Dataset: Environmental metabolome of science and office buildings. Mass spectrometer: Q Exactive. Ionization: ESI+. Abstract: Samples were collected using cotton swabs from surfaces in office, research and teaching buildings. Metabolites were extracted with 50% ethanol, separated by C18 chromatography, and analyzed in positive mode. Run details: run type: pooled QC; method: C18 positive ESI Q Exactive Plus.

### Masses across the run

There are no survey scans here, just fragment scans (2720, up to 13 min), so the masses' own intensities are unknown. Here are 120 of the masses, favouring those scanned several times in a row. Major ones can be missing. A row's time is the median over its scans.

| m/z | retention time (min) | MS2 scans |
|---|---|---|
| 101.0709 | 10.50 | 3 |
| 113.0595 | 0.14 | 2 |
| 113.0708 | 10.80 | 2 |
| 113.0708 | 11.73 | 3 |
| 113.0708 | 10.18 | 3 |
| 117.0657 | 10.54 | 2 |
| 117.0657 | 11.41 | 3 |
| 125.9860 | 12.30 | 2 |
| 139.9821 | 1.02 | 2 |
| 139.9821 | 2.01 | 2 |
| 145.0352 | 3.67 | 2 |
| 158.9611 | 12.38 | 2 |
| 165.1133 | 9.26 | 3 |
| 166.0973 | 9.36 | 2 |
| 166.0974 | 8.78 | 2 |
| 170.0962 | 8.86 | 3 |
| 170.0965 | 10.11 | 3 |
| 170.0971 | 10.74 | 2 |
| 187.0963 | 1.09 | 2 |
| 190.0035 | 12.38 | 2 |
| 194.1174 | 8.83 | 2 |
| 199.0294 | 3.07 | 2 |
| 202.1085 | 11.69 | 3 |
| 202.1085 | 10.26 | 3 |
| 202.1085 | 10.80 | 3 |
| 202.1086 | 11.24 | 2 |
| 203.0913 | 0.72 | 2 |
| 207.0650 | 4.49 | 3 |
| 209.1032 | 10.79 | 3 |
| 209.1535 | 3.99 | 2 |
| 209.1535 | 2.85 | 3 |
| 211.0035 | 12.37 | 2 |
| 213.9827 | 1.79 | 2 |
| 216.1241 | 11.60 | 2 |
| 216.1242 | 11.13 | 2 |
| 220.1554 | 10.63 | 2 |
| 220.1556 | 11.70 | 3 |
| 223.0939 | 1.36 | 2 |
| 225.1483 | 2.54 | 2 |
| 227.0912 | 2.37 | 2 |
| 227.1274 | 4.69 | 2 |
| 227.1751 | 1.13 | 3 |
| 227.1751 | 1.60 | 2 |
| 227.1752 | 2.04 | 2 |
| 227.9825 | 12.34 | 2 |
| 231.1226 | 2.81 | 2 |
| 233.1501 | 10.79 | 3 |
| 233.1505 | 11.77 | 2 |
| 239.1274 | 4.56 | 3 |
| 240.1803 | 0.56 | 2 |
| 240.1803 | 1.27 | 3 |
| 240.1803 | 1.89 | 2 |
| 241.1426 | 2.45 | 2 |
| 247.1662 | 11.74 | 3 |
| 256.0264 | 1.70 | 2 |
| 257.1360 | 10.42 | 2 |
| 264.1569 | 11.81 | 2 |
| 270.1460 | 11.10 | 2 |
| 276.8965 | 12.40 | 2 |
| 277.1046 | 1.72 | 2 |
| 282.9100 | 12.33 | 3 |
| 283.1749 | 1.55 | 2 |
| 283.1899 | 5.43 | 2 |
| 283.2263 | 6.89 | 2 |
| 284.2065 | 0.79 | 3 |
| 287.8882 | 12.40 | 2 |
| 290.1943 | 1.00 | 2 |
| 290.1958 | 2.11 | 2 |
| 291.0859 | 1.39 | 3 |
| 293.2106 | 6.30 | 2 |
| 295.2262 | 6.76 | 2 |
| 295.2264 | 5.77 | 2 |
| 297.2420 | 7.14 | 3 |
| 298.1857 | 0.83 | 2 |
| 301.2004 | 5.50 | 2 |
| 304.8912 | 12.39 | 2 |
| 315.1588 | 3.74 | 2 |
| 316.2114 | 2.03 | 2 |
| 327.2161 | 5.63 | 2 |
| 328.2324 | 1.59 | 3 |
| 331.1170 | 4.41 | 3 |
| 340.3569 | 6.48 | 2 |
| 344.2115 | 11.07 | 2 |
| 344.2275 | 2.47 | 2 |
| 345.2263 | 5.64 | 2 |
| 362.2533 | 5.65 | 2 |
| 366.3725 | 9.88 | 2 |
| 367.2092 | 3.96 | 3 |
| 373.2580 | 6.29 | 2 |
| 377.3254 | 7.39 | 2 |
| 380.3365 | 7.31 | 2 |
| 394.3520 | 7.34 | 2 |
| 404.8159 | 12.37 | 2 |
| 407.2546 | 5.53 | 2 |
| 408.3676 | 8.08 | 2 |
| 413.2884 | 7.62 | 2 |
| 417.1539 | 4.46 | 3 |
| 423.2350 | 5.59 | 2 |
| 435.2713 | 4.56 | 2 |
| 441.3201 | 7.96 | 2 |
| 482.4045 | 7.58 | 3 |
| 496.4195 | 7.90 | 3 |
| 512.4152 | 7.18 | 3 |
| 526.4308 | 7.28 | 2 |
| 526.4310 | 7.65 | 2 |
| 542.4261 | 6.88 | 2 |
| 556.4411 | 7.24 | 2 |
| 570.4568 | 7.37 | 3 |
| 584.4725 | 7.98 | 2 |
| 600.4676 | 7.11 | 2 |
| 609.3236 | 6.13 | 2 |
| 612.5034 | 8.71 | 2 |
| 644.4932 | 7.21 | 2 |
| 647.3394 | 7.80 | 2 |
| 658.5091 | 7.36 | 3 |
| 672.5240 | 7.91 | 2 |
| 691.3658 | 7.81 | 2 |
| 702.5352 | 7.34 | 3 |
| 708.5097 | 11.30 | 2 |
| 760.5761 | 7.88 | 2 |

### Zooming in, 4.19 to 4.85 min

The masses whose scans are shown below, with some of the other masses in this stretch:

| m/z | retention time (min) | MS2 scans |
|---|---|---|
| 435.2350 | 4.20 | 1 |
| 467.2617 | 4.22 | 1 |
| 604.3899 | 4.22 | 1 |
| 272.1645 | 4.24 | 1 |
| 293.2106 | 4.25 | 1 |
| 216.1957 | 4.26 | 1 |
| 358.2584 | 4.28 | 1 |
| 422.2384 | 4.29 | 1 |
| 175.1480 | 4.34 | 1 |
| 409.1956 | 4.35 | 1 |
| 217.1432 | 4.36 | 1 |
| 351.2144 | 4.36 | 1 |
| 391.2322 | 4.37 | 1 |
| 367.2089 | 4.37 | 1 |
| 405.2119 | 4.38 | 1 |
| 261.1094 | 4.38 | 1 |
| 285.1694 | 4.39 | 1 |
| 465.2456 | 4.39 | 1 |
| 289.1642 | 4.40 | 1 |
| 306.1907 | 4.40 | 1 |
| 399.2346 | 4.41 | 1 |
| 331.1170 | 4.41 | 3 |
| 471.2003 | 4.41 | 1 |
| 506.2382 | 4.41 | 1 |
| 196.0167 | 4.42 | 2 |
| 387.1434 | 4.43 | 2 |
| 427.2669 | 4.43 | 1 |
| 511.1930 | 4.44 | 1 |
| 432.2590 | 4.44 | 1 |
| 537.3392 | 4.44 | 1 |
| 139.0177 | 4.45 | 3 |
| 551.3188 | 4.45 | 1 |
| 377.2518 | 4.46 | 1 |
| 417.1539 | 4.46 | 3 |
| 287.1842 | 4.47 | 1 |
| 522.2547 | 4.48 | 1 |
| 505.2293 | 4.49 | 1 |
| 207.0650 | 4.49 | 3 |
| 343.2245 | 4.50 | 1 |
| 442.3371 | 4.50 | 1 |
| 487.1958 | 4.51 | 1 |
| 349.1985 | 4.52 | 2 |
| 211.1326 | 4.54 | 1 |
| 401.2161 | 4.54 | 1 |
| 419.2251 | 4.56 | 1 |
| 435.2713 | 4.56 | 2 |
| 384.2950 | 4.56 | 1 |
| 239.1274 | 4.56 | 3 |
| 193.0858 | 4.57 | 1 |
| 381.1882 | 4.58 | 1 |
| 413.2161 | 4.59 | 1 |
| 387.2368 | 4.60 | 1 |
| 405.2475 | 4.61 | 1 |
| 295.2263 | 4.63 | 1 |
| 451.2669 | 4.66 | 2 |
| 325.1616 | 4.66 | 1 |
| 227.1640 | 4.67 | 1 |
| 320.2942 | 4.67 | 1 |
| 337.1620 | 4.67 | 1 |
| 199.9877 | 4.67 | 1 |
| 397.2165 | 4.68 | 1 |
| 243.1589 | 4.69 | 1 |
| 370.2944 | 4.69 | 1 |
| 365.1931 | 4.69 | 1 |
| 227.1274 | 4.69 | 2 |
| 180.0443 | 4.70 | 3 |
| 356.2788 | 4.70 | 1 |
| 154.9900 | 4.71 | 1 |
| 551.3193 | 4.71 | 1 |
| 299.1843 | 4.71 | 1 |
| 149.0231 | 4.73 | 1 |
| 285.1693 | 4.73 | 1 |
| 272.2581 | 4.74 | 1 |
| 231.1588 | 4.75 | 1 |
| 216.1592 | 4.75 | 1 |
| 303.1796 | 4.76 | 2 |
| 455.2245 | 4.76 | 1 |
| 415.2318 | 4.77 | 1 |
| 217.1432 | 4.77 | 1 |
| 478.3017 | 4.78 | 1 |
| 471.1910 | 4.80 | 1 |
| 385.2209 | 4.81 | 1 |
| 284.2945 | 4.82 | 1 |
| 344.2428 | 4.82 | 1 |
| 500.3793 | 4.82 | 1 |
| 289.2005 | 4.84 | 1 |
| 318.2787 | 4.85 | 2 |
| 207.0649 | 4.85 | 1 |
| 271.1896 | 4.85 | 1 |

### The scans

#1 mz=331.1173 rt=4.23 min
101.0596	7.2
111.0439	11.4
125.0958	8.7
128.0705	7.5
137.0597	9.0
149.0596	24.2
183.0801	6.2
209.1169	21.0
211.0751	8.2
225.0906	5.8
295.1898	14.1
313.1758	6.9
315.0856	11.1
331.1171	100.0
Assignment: The ion is C18H19O6+. A better scan would help confirm this. Estimated probability 0.96.
Annotated peaks:
- 101.0596: C5H9O2+
- 111.0439: C6H7O2+
- 125.0958: C8H13O+
- 137.0597: C8H9O2+
- 149.0596: C9H9O2+
- 183.0801: C13H11O+
- 211.0751: C14H11O2+
- 225.0906: C15H13O2+
- 315.0856: C17H15O6+
- 331.1171: C18H19O6+ (precursor)

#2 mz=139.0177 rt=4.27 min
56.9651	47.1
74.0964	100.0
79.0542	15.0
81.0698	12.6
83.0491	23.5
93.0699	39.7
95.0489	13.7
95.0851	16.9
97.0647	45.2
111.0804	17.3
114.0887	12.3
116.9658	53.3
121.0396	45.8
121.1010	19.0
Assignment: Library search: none. No confident formula.

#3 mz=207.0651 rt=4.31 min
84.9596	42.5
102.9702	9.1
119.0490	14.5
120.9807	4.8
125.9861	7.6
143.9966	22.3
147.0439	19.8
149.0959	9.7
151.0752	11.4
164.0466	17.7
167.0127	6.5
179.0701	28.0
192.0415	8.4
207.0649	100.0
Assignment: Best ion formula, uncertain: C11H11O4+. Estimated probability 0.81.
Annotated peaks:
- 119.0490: C8H7O+
- 147.0439: C9H7O2+
- 151.0752: C9H11O2+
- 164.0466: C9H8O3+•
- 179.0701: C10H11O3+
- 192.0415: C10H8O4+•
- 207.0649: C11H11O4+ (precursor)

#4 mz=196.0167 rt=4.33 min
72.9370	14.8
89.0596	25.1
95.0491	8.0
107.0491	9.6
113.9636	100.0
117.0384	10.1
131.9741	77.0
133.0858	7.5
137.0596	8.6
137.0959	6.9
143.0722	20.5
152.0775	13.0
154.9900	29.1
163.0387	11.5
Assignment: Reads as iron adduct ion (FeC6H10N3O+). Estimated probability 0.73.

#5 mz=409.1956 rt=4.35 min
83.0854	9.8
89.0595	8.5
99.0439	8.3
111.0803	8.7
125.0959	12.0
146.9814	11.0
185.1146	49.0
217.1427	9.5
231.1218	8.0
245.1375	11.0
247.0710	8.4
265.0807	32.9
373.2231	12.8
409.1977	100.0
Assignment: Tentatively bis[2-(2-butoxyethoxy)ethyl] hydrogen phosphate, CCCCOCCOCCOP(=O)(O)OCCOCCOCCCC or a related isomer (C16H35O8P, [M+Na]+). Estimated probability 0.51.
Possible structures for C16H35O8P [M+Na]+ (probability):
- bis[2-(2-butoxyethoxy)ethyl] hydrogen phosphate, CCCCOCCOCCOP(=O)(O)OCCOCCOCCCC 0.38
- bis(2-hexylperoxyethyl) hydrogen phosphate, CCCCCCOOCCOP(=O)(O)OCCOOCCCCCC 0.04
- other 0.58
Annotated peaks:
- 83.0854: C6H11+
- 89.0595: C4H9O2+
- 99.0439: C5H7O2+
- 111.0803: C7H11O+
- 125.0959: C8H13O+
- 146.9814: C2H5NaO4P+
- 185.1146: C8H18NaO3+
- 217.1427: C11H21O4+
- 231.1218: C11H19O5+
- 245.1375: C12H21O5+
- 247.0710: C8H17NaO5P+
- 265.0807: C8H19NaO6P+
- 409.1977: C16H35NaO8P+ (precursor)

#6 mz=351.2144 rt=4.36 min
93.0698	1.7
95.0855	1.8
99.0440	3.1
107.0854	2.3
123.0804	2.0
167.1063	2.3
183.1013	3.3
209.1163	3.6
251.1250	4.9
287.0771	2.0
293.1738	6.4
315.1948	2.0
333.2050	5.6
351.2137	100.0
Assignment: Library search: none. No confident formula. Precursor loses H2O to 333.2050. Low-mass fragments fit 123.0804 C8H11O+, 107.0854 C8H11+, 99.0440 C5H7O2+, 95.0855 C7H11+, 93.0698 C7H9+.

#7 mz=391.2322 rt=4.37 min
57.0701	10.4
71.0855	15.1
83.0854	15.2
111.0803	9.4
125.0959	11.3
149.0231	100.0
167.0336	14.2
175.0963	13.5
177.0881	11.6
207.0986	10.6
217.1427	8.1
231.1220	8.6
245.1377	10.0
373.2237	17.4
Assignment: Best ion formula, uncertain: C19H35O8+.
Annotated peaks:
- 57.0701: C4H9+
- 71.0855: C5H11+
- 83.0854: C6H11+
- 111.0803: C7H11O+
- 125.0959: C8H13O+
- 149.0231: C8H5O3+
- 167.0336: C8H7O4+
- 175.0963: C8H15O4+
- 217.1427: C11H21O4+
- 231.1220: C11H19O5+
- 245.1377: C12H21O5+

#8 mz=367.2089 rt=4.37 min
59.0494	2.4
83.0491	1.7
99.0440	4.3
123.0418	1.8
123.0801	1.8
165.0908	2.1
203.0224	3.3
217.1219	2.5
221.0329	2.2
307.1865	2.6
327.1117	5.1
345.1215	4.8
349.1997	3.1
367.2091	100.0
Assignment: Best ion formula, uncertain: C18H32NaO6+. A better scan would help confirm this. Estimated probability 0.79.
Annotated peaks:
- 59.0494: C3H7O+
- 83.0491: C5H7O+
- 99.0440: C5H7O2+
- 123.0418: C5H8NaO2+
- 123.0801: C8H11O+
- 165.0908: C10H13O2+
- 367.2091: C18H32NaO6+ (precursor)

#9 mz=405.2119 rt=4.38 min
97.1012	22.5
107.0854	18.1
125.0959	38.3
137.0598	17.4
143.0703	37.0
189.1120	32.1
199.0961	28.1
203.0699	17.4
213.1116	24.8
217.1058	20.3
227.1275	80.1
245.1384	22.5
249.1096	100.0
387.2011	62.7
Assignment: The ion is C19H33O9+. Estimated probability 0.93. Class: Glycerolipids.
Annotated peaks:
- 97.1012: C7H13+
- 107.0854: C8H11+
- 125.0959: C8H13O+
- 137.0598: C8H9O2+
- 143.0703: C7H11O3+
- 189.1120: C9H17O4+
- 199.0961: C10H15O4+
- 203.0699: C12H11O3+
- 213.1116: C11H17O4+
- 227.1275: C12H19O4+
- 245.1384: C12H21O5+
- 387.2011: C19H31O8+

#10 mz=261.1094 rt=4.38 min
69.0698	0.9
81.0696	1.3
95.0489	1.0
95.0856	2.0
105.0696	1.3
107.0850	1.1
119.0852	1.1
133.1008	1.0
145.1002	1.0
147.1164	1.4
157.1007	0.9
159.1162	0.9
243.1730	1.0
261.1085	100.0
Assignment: C13H18NaO4+; most likely C13H18O4 as [M+Na]+. No structure assigned. Estimated probability 0.82.
Annotated peaks:
- 69.0698: C5H9+
- 81.0696: C6H9+
- 95.0489: C6H7O+
- 95.0856: C7H11+
- 105.0696: C8H9+
- 107.0850: C8H11+
- 119.0852: C9H11+
- 133.1008: C10H13+
- 145.1002: C11H13+
- 147.1164: C11H15+
- 157.1007: C12H13+
- 159.1162: C12H15+
- 261.1085: C13H18NaO4+ (precursor)

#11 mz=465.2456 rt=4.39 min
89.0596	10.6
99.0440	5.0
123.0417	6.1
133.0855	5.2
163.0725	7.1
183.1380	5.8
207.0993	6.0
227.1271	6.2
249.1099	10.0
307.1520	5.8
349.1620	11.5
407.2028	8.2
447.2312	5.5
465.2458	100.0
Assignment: C23H38NaO8+; most likely C23H38O8 as [M+Na]+. No structure assigned. Estimated probability 0.75.
Annotated peaks:
- 89.0596: C4H9O2+
- 99.0440: C5H7O2+
- 123.0417: C5H8NaO2+
- 133.0855: C6H13O3+
- 163.0725: C8H12NaO2+
- 183.1380: C11H19O2+
- 207.0993: C10H16NaO3+
- 227.1271: C12H19O4+
- 249.1099: C12H18NaO4+
- 307.1520: C15H24NaO5+
- 349.1620: C17H26NaO6+
- 407.2028: C20H32NaO7+
- 465.2458: C23H38NaO8+ (precursor)

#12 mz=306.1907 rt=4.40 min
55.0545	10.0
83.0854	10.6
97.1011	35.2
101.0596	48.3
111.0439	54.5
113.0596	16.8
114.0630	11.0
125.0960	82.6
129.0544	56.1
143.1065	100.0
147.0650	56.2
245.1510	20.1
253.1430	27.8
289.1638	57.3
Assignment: Tentatively Mono(2-ethyl-5-carboxypentyl) adipate, CCC(CCCC(=O)O)COC(=O)CCCCC(=O)O or a related isomer (C14H24O6, [M+NH4]+). Estimated probability 0.51.
Possible structures for C14H24O6 [M+NH4]+ (probability):
- Mono(2-ethyl-5-carboxypentyl) adipate, CCC(CCCC(=O)O)COC(=O)CCCCC(=O)O 0.11
- 2-hydroxy-2-(4-hydroxyheptyl)-1,3-dioxonane-4,9-dione, CCCC(O)CCCC1(O)OC(=O)CCCCC(=O)O1 0.04
- other 0.85
Annotated peaks:
- 55.0545: C4H7+
- 83.0854: C6H11+
- 97.1011: C7H13+
- 101.0596: C5H9O2+
- 111.0439: C6H7O2+
- 113.0596: C6H9O2+
- 125.0960: C8H13O+
- 129.0544: C6H9O3+
- 143.1065: C8H15O2+
- 147.0650: C6H11O4+
- 253.1430: C14H21O4+
- 289.1638: C14H25O6+

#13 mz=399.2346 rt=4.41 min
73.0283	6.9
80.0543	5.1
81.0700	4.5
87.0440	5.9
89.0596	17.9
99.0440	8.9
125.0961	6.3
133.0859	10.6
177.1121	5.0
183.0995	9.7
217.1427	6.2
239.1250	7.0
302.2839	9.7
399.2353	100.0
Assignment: C19H36NaO7+; most likely C19H36O7 as [M+Na]+. No structure assigned. A better scan would help confirm this. Estimated probability 0.75.
Annotated peaks:
- 73.0283: C3H5O2+
- 81.0700: C6H9+
- 87.0440: C4H7O2+
- 89.0596: C4H9O2+
- 99.0440: C5H7O2+
- 125.0961: C8H13O+
- 133.0859: C6H13O3+
- 177.1121: C8H17O4+
- 183.0995: C8H16NaO3+
- 217.1427: C11H21O4+
- 239.1250: C11H20NaO4+
- 399.2353: C19H36NaO7+ (precursor)

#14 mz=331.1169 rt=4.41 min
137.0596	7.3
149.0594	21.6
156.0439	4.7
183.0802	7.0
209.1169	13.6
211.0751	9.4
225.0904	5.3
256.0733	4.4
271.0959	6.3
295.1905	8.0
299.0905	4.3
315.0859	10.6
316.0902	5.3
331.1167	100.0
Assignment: C18H19O6+; most likely C18H18O6 as [M+H]+. No structure assigned. Estimated probability 0.85.
Annotated peaks:
- 137.0596: C8H9O2+
- 149.0594: C9H9O2+
- 183.0802: C13H11O+
- 211.0751: C14H11O2+
- 225.0904: C15H13O2+
- 256.0733: C15H12O4+•
- 271.0959: C16H15O4+
- 299.0905: C17H15O5+
- 315.0859: C17H15O6+
- 331.1167: C18H19O6+ (precursor)

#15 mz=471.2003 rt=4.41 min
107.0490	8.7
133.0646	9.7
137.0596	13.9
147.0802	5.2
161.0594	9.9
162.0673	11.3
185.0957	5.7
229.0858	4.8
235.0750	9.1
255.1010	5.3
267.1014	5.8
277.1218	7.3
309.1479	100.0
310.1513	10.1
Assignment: Best ion formula, uncertain: C26H31O8+. Estimated probability 0.75.
Annotated peaks:
- 107.0490: C7H7O+
- 133.0646: C9H9O+
- 137.0596: C8H9O2+
- 147.0802: C10H11O+
- 161.0594: C10H9O2+
- 162.0673: C10H10O2+•
- 185.0957: C13H13O+
- 229.0858: C14H13O3+
- 235.0750: C16H11O2+
- 255.1010: C16H15O3+
- 267.1014: C17H15O3+
- 277.1218: C19H17O2+
- 309.1479: C20H21O3+

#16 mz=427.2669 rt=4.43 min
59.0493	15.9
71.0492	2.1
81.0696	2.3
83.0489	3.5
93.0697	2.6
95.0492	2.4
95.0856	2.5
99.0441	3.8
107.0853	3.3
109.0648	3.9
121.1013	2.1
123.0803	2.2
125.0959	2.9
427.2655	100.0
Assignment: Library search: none. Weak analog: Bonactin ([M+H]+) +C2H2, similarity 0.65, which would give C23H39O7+. No confident formula. Low-mass fragments fit 125.0959 C8H13O+, 123.0803 C8H11O+, 121.1013 C9H13+, 109.0648 C7H9O+, 107.0853 C8H11+, 99.0441 C5H7O2+, 95.0856 C7H11+, 95.0492 C6H7O+, 93.0697 C7H9+, 83.0489 C5H7O+, 81.0696 C6H9+, 71.0492 C4H7O+, 59.0493 C3H7O+.

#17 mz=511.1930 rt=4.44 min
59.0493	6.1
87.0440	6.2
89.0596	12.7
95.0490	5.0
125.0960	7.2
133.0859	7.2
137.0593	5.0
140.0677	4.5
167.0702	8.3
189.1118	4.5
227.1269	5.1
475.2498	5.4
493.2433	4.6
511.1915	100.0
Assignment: C26H32NaO9+; most likely C26H32O9 as [M+Na]+. No structure assigned. This ion alone may not settle the call. Estimated probability 0.77.
Annotated peaks:
- 59.0493: C3H7O+
- 87.0440: C4H7O2+
- 89.0596: C4H9O2+
- 95.0490: C6H7O+
- 125.0960: C8H13O+
- 133.0859: C6H13O3+
- 137.0593: C8H9O2+
- 167.0702: C9H11O3+
- 189.1118: C9H17O4+
- 227.1269: C12H19O4+
- 511.1915: C26H32NaO9+ (precursor)

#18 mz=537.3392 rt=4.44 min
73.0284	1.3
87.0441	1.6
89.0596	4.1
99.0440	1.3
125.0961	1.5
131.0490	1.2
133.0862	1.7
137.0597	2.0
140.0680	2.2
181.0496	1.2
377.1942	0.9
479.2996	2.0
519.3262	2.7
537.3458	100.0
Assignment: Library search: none. No confident formula. Low-mass fragments fit 137.0597 C8H9O2+, 133.0862 C6H13O3+, 125.0961 C8H13O+, 99.0440 C5H7O2+, 89.0596 C4H9O2+, 87.0441 C4H7O2+, 73.0284 C3H5O2+.

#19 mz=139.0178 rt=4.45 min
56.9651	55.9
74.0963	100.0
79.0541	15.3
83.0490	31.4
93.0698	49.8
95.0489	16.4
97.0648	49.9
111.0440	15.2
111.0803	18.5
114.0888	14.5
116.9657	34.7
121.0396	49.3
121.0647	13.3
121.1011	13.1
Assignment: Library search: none. No confident formula.

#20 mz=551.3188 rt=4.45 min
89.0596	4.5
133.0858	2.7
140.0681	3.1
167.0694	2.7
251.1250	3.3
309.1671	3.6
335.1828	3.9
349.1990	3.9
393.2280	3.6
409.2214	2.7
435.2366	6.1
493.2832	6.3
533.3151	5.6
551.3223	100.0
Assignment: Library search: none. No confident formula. Low-mass fragments fit 133.0858 C6H13O3+, 89.0596 C4H9O2+.

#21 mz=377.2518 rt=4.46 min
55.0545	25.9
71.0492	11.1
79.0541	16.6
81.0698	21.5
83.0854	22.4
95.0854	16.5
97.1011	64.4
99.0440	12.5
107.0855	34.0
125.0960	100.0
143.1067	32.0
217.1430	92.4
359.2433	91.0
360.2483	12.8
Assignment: Comes out with scan 13, and the two masses fit one molecule, C19H36O7, as [M+Na]+ there and [M+H]+ here. The ion is then C19H37O7+.
Annotated peaks:
- 55.0545: C4H7+
- 71.0492: C4H7O+
- 79.0541: C6H7+
- 81.0698: C6H9+
- 83.0854: C6H11+
- 95.0854: C7H11+
- 97.1011: C7H13+
- 99.0440: C5H7O2+
- 107.0855: C8H11+
- 125.0960: C8H13O+
- 143.1067: C8H15O2+
- 217.1430: C11H21O4+
- 359.2433: C19H35O6+

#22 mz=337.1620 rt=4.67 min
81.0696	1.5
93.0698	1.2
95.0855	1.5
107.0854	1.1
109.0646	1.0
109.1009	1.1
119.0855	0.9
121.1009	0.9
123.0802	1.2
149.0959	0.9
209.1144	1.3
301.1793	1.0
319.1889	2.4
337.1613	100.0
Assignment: C16H26NaO6+; most likely C16H26O6 as [M+Na]+. No structure assigned. Estimated probability 0.79.
Annotated peaks:
- 81.0696: C6H9+
- 93.0698: C7H9+
- 95.0855: C7H11+
- 107.0854: C8H11+
- 109.0646: C7H9O+
- 109.1009: C8H13+
- 119.0855: C9H11+
- 121.1009: C9H13+
- 123.0802: C8H11O+
- 149.0959: C10H13O+
- 209.1144: C10H18NaO3+
- 337.1613: C16H26NaO6+ (precursor)

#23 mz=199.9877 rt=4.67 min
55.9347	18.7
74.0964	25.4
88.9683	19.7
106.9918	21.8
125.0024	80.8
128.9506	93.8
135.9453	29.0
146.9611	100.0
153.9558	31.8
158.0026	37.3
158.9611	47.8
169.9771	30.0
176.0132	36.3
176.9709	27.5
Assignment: Reads as iron adduct ion (FeC5H8N2O3+). Estimated probability 0.95.

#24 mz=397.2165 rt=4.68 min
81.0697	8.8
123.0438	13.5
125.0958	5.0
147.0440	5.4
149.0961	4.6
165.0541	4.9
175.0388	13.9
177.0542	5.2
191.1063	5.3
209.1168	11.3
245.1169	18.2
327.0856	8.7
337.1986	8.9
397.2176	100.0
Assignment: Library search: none. Tentative formulas, best first: C25H30FO3+ 0.13. Low-mass fragments fit 149.0961 C10H13O+, 125.0958 C8H13O+, 123.0438 C7H7O2+, 81.0697 C6H9+.

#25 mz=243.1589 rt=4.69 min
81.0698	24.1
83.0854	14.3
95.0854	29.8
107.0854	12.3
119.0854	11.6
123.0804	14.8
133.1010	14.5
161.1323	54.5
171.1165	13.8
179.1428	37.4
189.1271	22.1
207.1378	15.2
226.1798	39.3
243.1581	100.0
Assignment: A weak lead: FA 13:2;O2, C13H22O4, [M+H]+. Estimated probability 0.64.
Annotated peaks:
- 81.0698: C6H9+
- 83.0854: C6H11+
- 95.0854: C7H11+
- 107.0854: C8H11+
- 119.0854: C9H11+
- 123.0804: C8H11O+
- 133.1010: C10H13+
- 161.1323: C12H17+
- 171.1165: C13H15+
- 179.1428: C12H19O+
- 189.1271: C13H17O+
- 207.1378: C13H19O2+
- 243.1581: C13H23O4+ (precursor)

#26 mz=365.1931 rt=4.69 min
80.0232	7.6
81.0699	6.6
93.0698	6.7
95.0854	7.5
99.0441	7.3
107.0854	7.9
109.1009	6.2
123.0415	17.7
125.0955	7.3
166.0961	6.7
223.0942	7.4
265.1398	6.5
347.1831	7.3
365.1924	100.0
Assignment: Best ion formula, uncertain: C18H30NaO6+. A better scan would help confirm this. Estimated probability 0.81.
Annotated peaks:
- 81.0699: C6H9+
- 93.0698: C7H9+
- 95.0854: C7H11+
- 99.0441: C5H7O2+
- 107.0854: C8H11+
- 109.1009: C8H13+
- 123.0415: C5H8NaO2+
- 125.0955: C8H13O+
- 223.0942: C10H16NaO4+
- 265.1398: C13H22NaO4+
- 347.1831: C18H28NaO5+
- 365.1924: C18H30NaO6+ (precursor)

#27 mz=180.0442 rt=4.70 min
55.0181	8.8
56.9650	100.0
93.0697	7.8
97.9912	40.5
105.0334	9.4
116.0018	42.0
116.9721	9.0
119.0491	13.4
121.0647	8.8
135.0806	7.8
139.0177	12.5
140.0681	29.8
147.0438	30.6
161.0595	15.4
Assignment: Reads as calcium adduct ion (CaC6H10N3O+). A better scan would help confirm this. Estimated probability 0.92.

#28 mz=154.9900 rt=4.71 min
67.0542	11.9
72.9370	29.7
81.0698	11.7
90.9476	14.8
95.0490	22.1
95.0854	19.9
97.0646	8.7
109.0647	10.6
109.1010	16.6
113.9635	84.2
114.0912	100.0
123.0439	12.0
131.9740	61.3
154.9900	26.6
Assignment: Reads as iron adduct ion (FeC4H7N2O+). A better scan would help confirm this. Estimated probability 0.93.

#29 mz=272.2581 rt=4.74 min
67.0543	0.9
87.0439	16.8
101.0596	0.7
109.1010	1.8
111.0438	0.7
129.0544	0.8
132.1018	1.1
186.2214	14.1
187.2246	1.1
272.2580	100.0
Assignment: [M]+ of C16H34NO2; probably 3-carboxypropyl-decyl-dimethylazanium, CCCCCCCCCC[N+](C)(C)CCCC(=O)O or a near isomer. Estimated probability 0.76. Class: Fatty Acyls.
Annotated peaks:
- 67.0543: C5H7+
- 87.0439: C4H7O2+
- 101.0596: C5H9O2+
- 109.1010: C8H13+
- 132.1018: C6H14NO2+
- 186.2214: C12H28N+
- 272.2580: C16H34NO2+ (precursor)

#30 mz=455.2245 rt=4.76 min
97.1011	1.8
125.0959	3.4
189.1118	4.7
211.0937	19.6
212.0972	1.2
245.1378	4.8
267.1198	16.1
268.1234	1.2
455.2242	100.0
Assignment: Best ion formula, uncertain: C21H36NaO9+.
Annotated peaks:
- 97.1011: C7H13+
- 125.0959: C8H13O+
- 189.1118: C9H17O4+
- 211.0937: C9H16NaO4+
- 245.1378: C12H21O5+
- 267.1198: C12H20NaO5+
- 455.2242: C21H36NaO9+ (precursor)

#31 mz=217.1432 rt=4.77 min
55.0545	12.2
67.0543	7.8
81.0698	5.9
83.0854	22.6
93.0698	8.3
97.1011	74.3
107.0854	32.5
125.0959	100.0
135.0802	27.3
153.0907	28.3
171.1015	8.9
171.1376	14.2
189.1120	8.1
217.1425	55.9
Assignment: [M+H]+ of C11H20O4; best candidate, uncertain: azelaic acid monoethyl ester, CCOC(=O)CCCCCCCC(=O)O. Estimated probability 0.54.
Possible structures for C11H20O4 [M+H]+ (probability):
- azelaic acid monoethyl ester, CCOC(=O)CCCCCCCC(=O)O 0.54
- Undecanedioic acid, O=C(O)CCCCCCCCCC(=O)O 0.03
- other 0.43
Annotated peaks:
- 55.0545: C4H7+
- 67.0543: C5H7+
- 81.0698: C6H9+
- 83.0854: C6H11+
- 93.0698: C7H9+
- 97.1011: C7H13+
- 107.0854: C8H11+
- 125.0959: C8H13O+
- 135.0802: C9H11O+
- 153.0907: C9H13O2+
- 171.1015: C9H15O3+
- 171.1376: C10H19O2+
- 189.1120: C9H17O4+
- 217.1425: C11H21O4+ (precursor)

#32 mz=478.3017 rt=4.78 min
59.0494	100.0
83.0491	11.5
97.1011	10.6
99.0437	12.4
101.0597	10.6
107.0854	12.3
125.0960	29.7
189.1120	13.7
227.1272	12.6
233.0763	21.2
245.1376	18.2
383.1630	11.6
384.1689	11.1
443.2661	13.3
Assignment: C23H44NO9+; most likely C23H40O9 as [M+NH4]+. No structure assigned. Estimated probability 0.85.
Annotated peaks:
- 59.0494: C3H7O+
- 83.0491: C5H7O+
- 97.1011: C7H13+
- 99.0437: C5H7O2+
- 101.0597: C5H9O2+
- 107.0854: C8H11+
- 125.0960: C8H13O+
- 189.1120: C9H17O4+
- 227.1272: C12H19O4+
- 245.1376: C12H21O5+

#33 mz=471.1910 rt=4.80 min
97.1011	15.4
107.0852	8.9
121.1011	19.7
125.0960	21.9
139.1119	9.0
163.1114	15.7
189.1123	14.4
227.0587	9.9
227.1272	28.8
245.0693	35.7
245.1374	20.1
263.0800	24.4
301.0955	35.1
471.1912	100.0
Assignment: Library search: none. No confident formula. Low-mass fragments fit 163.1114 C11H15O+, 139.1119 C9H15O+, 125.0960 C8H13O+, 121.1011 C9H13+, 107.0852 C8H11+, 97.1011 C7H13+.

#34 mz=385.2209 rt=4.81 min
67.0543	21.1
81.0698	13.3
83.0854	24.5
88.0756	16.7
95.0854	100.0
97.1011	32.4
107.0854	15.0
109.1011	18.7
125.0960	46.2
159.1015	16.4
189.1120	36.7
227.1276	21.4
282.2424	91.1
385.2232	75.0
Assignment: Best ion formula, uncertain: C20H33O7+. This ion alone may not settle the call. Estimated probability 0.64.
Annotated peaks:
- 67.0543: C5H7+
- 81.0698: C6H9+
- 83.0854: C6H11+
- 95.0854: C7H11+
- 97.1011: C7H13+
- 107.0854: C8H11+
- 109.1011: C8H13+
- 125.0960: C8H13O+
- 159.1015: C8H15O3+
- 189.1120: C9H17O4+
- 227.1276: C12H19O4+
- 385.2232: C20H33O7+ (precursor)

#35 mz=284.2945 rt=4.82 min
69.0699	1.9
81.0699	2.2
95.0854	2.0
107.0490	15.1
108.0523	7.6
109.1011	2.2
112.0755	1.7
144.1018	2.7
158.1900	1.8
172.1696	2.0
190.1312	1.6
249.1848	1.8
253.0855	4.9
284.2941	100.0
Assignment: Best ion formula, uncertain: C18H38NO+.

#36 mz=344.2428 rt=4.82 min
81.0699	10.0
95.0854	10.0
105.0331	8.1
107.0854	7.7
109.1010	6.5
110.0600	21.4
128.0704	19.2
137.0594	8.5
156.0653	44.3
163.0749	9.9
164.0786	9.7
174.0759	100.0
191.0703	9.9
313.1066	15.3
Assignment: C18H34NO5+; most likely C18H33NO5 as [M+H]+. No structure assigned. Estimated probability 0.76.
Annotated peaks:
- 81.0699: C6H9+
- 95.0854: C7H11+
- 105.0331: C7H5O+
- 107.0854: C8H11+
- 109.1010: C8H13+
- 110.0600: C6H8NO+
- 128.0704: C6H10NO2+
- 137.0594: C8H9O2+
- 156.0653: C7H10NO3+
- 163.0749: C10H11O2+
- 174.0759: C7H12NO4+

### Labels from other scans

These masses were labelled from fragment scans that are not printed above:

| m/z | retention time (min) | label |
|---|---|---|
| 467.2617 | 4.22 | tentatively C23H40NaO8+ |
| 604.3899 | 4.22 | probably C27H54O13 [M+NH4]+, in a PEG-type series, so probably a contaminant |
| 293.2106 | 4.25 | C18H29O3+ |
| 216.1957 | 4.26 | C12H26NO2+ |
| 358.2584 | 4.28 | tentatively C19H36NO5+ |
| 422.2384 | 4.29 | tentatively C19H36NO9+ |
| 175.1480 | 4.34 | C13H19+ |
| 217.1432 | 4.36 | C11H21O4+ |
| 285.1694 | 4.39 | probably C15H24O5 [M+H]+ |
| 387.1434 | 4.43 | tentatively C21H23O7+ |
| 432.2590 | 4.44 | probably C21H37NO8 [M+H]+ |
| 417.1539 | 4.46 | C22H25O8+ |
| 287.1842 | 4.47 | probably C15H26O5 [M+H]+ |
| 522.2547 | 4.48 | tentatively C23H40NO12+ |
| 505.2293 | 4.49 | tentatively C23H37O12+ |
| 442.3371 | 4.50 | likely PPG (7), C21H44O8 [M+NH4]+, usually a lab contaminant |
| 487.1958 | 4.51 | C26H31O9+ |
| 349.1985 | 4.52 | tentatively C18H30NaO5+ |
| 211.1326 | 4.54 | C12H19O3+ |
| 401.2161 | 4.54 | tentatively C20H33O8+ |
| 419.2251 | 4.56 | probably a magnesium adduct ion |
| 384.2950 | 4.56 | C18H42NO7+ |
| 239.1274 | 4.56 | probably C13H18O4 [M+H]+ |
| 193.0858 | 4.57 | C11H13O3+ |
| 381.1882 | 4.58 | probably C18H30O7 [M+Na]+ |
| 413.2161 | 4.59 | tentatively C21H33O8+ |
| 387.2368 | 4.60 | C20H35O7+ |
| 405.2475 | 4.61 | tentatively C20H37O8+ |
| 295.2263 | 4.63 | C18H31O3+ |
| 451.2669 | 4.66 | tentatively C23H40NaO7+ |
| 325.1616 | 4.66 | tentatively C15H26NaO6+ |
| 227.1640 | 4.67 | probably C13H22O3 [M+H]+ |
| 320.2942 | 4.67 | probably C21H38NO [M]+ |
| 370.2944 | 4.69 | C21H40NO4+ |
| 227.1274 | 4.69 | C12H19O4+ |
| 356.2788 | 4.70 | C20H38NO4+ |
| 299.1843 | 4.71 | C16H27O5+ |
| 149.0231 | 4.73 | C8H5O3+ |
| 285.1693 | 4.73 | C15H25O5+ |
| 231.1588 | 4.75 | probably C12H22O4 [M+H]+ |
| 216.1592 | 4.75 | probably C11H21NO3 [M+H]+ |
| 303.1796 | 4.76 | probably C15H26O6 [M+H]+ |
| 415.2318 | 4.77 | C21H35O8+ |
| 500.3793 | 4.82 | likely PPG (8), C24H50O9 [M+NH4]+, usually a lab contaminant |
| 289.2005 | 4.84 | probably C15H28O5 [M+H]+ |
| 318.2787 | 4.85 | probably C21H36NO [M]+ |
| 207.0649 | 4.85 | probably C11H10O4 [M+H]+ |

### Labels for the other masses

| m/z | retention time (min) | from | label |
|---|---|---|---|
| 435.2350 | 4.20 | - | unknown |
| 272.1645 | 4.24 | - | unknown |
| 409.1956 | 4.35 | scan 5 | tentatively bis[2-(2-butoxyethoxy)ethyl] hydrogen phosphate or an isomer, C16H35O8P [M+Na]+, usually a lab contaminant |
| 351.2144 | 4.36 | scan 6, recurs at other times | unknown (perhaps background, or a peak's tail) |
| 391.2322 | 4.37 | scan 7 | tentatively C19H35O8+ |
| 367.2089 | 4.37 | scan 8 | tentatively C18H32NaO6+ |
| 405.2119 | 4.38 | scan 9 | C19H33O9+ |
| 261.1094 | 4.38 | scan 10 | probably C13H18O4 [M+Na]+ |
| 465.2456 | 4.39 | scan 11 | probably C23H38O8 [M+Na]+ |
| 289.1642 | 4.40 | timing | probably [M+H]+ of the molecule that gives 306.1907 (tentatively Mono(2-ethyl-5-carboxypentyl) adipate or an isomer), usually a lab contaminant |
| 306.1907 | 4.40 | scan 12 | tentatively Mono(2-ethyl-5-carboxypentyl) adipate or an isomer, C14H24O6 [M+NH4]+, usually a lab contaminant |
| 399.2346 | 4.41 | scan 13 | probably C19H36O7 [M+Na]+ |
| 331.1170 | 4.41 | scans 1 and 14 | probably C18H18O6 [M+H]+ |
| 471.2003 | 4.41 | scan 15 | tentatively C26H31O8+ |
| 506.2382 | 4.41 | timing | probably [M+NH4]+ of the molecule that gives 511.1930 (C26H32O9) |
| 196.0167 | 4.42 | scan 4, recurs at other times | probably an iron adduct ion (perhaps background, or a peak's tail) |
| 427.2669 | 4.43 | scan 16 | unknown |
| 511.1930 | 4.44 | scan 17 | probably C26H32O9 [M+Na]+ |
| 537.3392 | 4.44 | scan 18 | unknown |
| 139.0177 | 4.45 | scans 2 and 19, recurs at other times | unknown (perhaps background, or a peak's tail) |
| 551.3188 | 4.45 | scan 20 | unknown |
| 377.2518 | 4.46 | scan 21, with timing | probably [M+H]+ of the molecule that gives 399.2346 (C19H36O7) |
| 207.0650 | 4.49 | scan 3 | tentatively C11H11O4+ |
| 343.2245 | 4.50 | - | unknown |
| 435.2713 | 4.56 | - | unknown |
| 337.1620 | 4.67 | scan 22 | probably C16H26O6 [M+Na]+ |
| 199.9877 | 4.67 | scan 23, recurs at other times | probably an iron adduct ion (perhaps background, or a peak's tail) |
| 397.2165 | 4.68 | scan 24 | unknown |
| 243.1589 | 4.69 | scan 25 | tentatively FA 13:2;O2, C13H22O4 [M+H]+ |
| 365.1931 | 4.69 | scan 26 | tentatively C18H30NaO6+ |
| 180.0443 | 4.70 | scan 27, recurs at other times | probably a calcium adduct ion (perhaps background, or a peak's tail) |
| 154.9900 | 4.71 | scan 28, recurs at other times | probably an iron adduct ion (perhaps background, or a peak's tail) |
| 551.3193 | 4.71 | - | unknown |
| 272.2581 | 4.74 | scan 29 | likely 3-carboxypropyl-decyl-dimethylazanium or an isomer, C16H34NO2 [M]+, usually a lab contaminant |
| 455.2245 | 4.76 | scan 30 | tentatively C21H36NaO9+ |
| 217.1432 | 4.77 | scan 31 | tentatively azelaic acid monoethyl ester, C11H20O4 [M+H]+ |
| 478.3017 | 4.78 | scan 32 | probably C23H40O9 [M+NH4]+ |
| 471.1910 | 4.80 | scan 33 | unknown |
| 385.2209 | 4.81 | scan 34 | tentatively C20H33O7+ |
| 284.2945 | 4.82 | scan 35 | tentatively C18H38NO+ |
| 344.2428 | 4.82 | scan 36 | probably C18H33NO5 [M+H]+ |
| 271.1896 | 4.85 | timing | probably [M+H-H2O]+ of the molecule that gives 289.2005 (C15H28O5) |

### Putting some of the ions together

- At 4.40 min, 2 masses probably come from one molecule, tentatively Mono(2-ethyl-5-carboxypentyl) adipate or an isomer (C14H24O6), usually a lab contaminant: 306.1907 [M+NH4]+ and 289.1642 [M+H]+.
- At 4.41 min, 2 masses probably come from one molecule, C19H36O7: 399.2346 [M+Na]+ and 377.2518 [M+H]+.
- At 4.44 min, 2 masses probably come from one molecule, C26H32O9: 511.1930 [M+Na]+ and 506.2382 [M+NH4]+.
- At 4.84 min, 2 masses probably come from one molecule, C15H28O5: 289.2005 [M+H]+ and 271.1896 [M+H-H2O]+.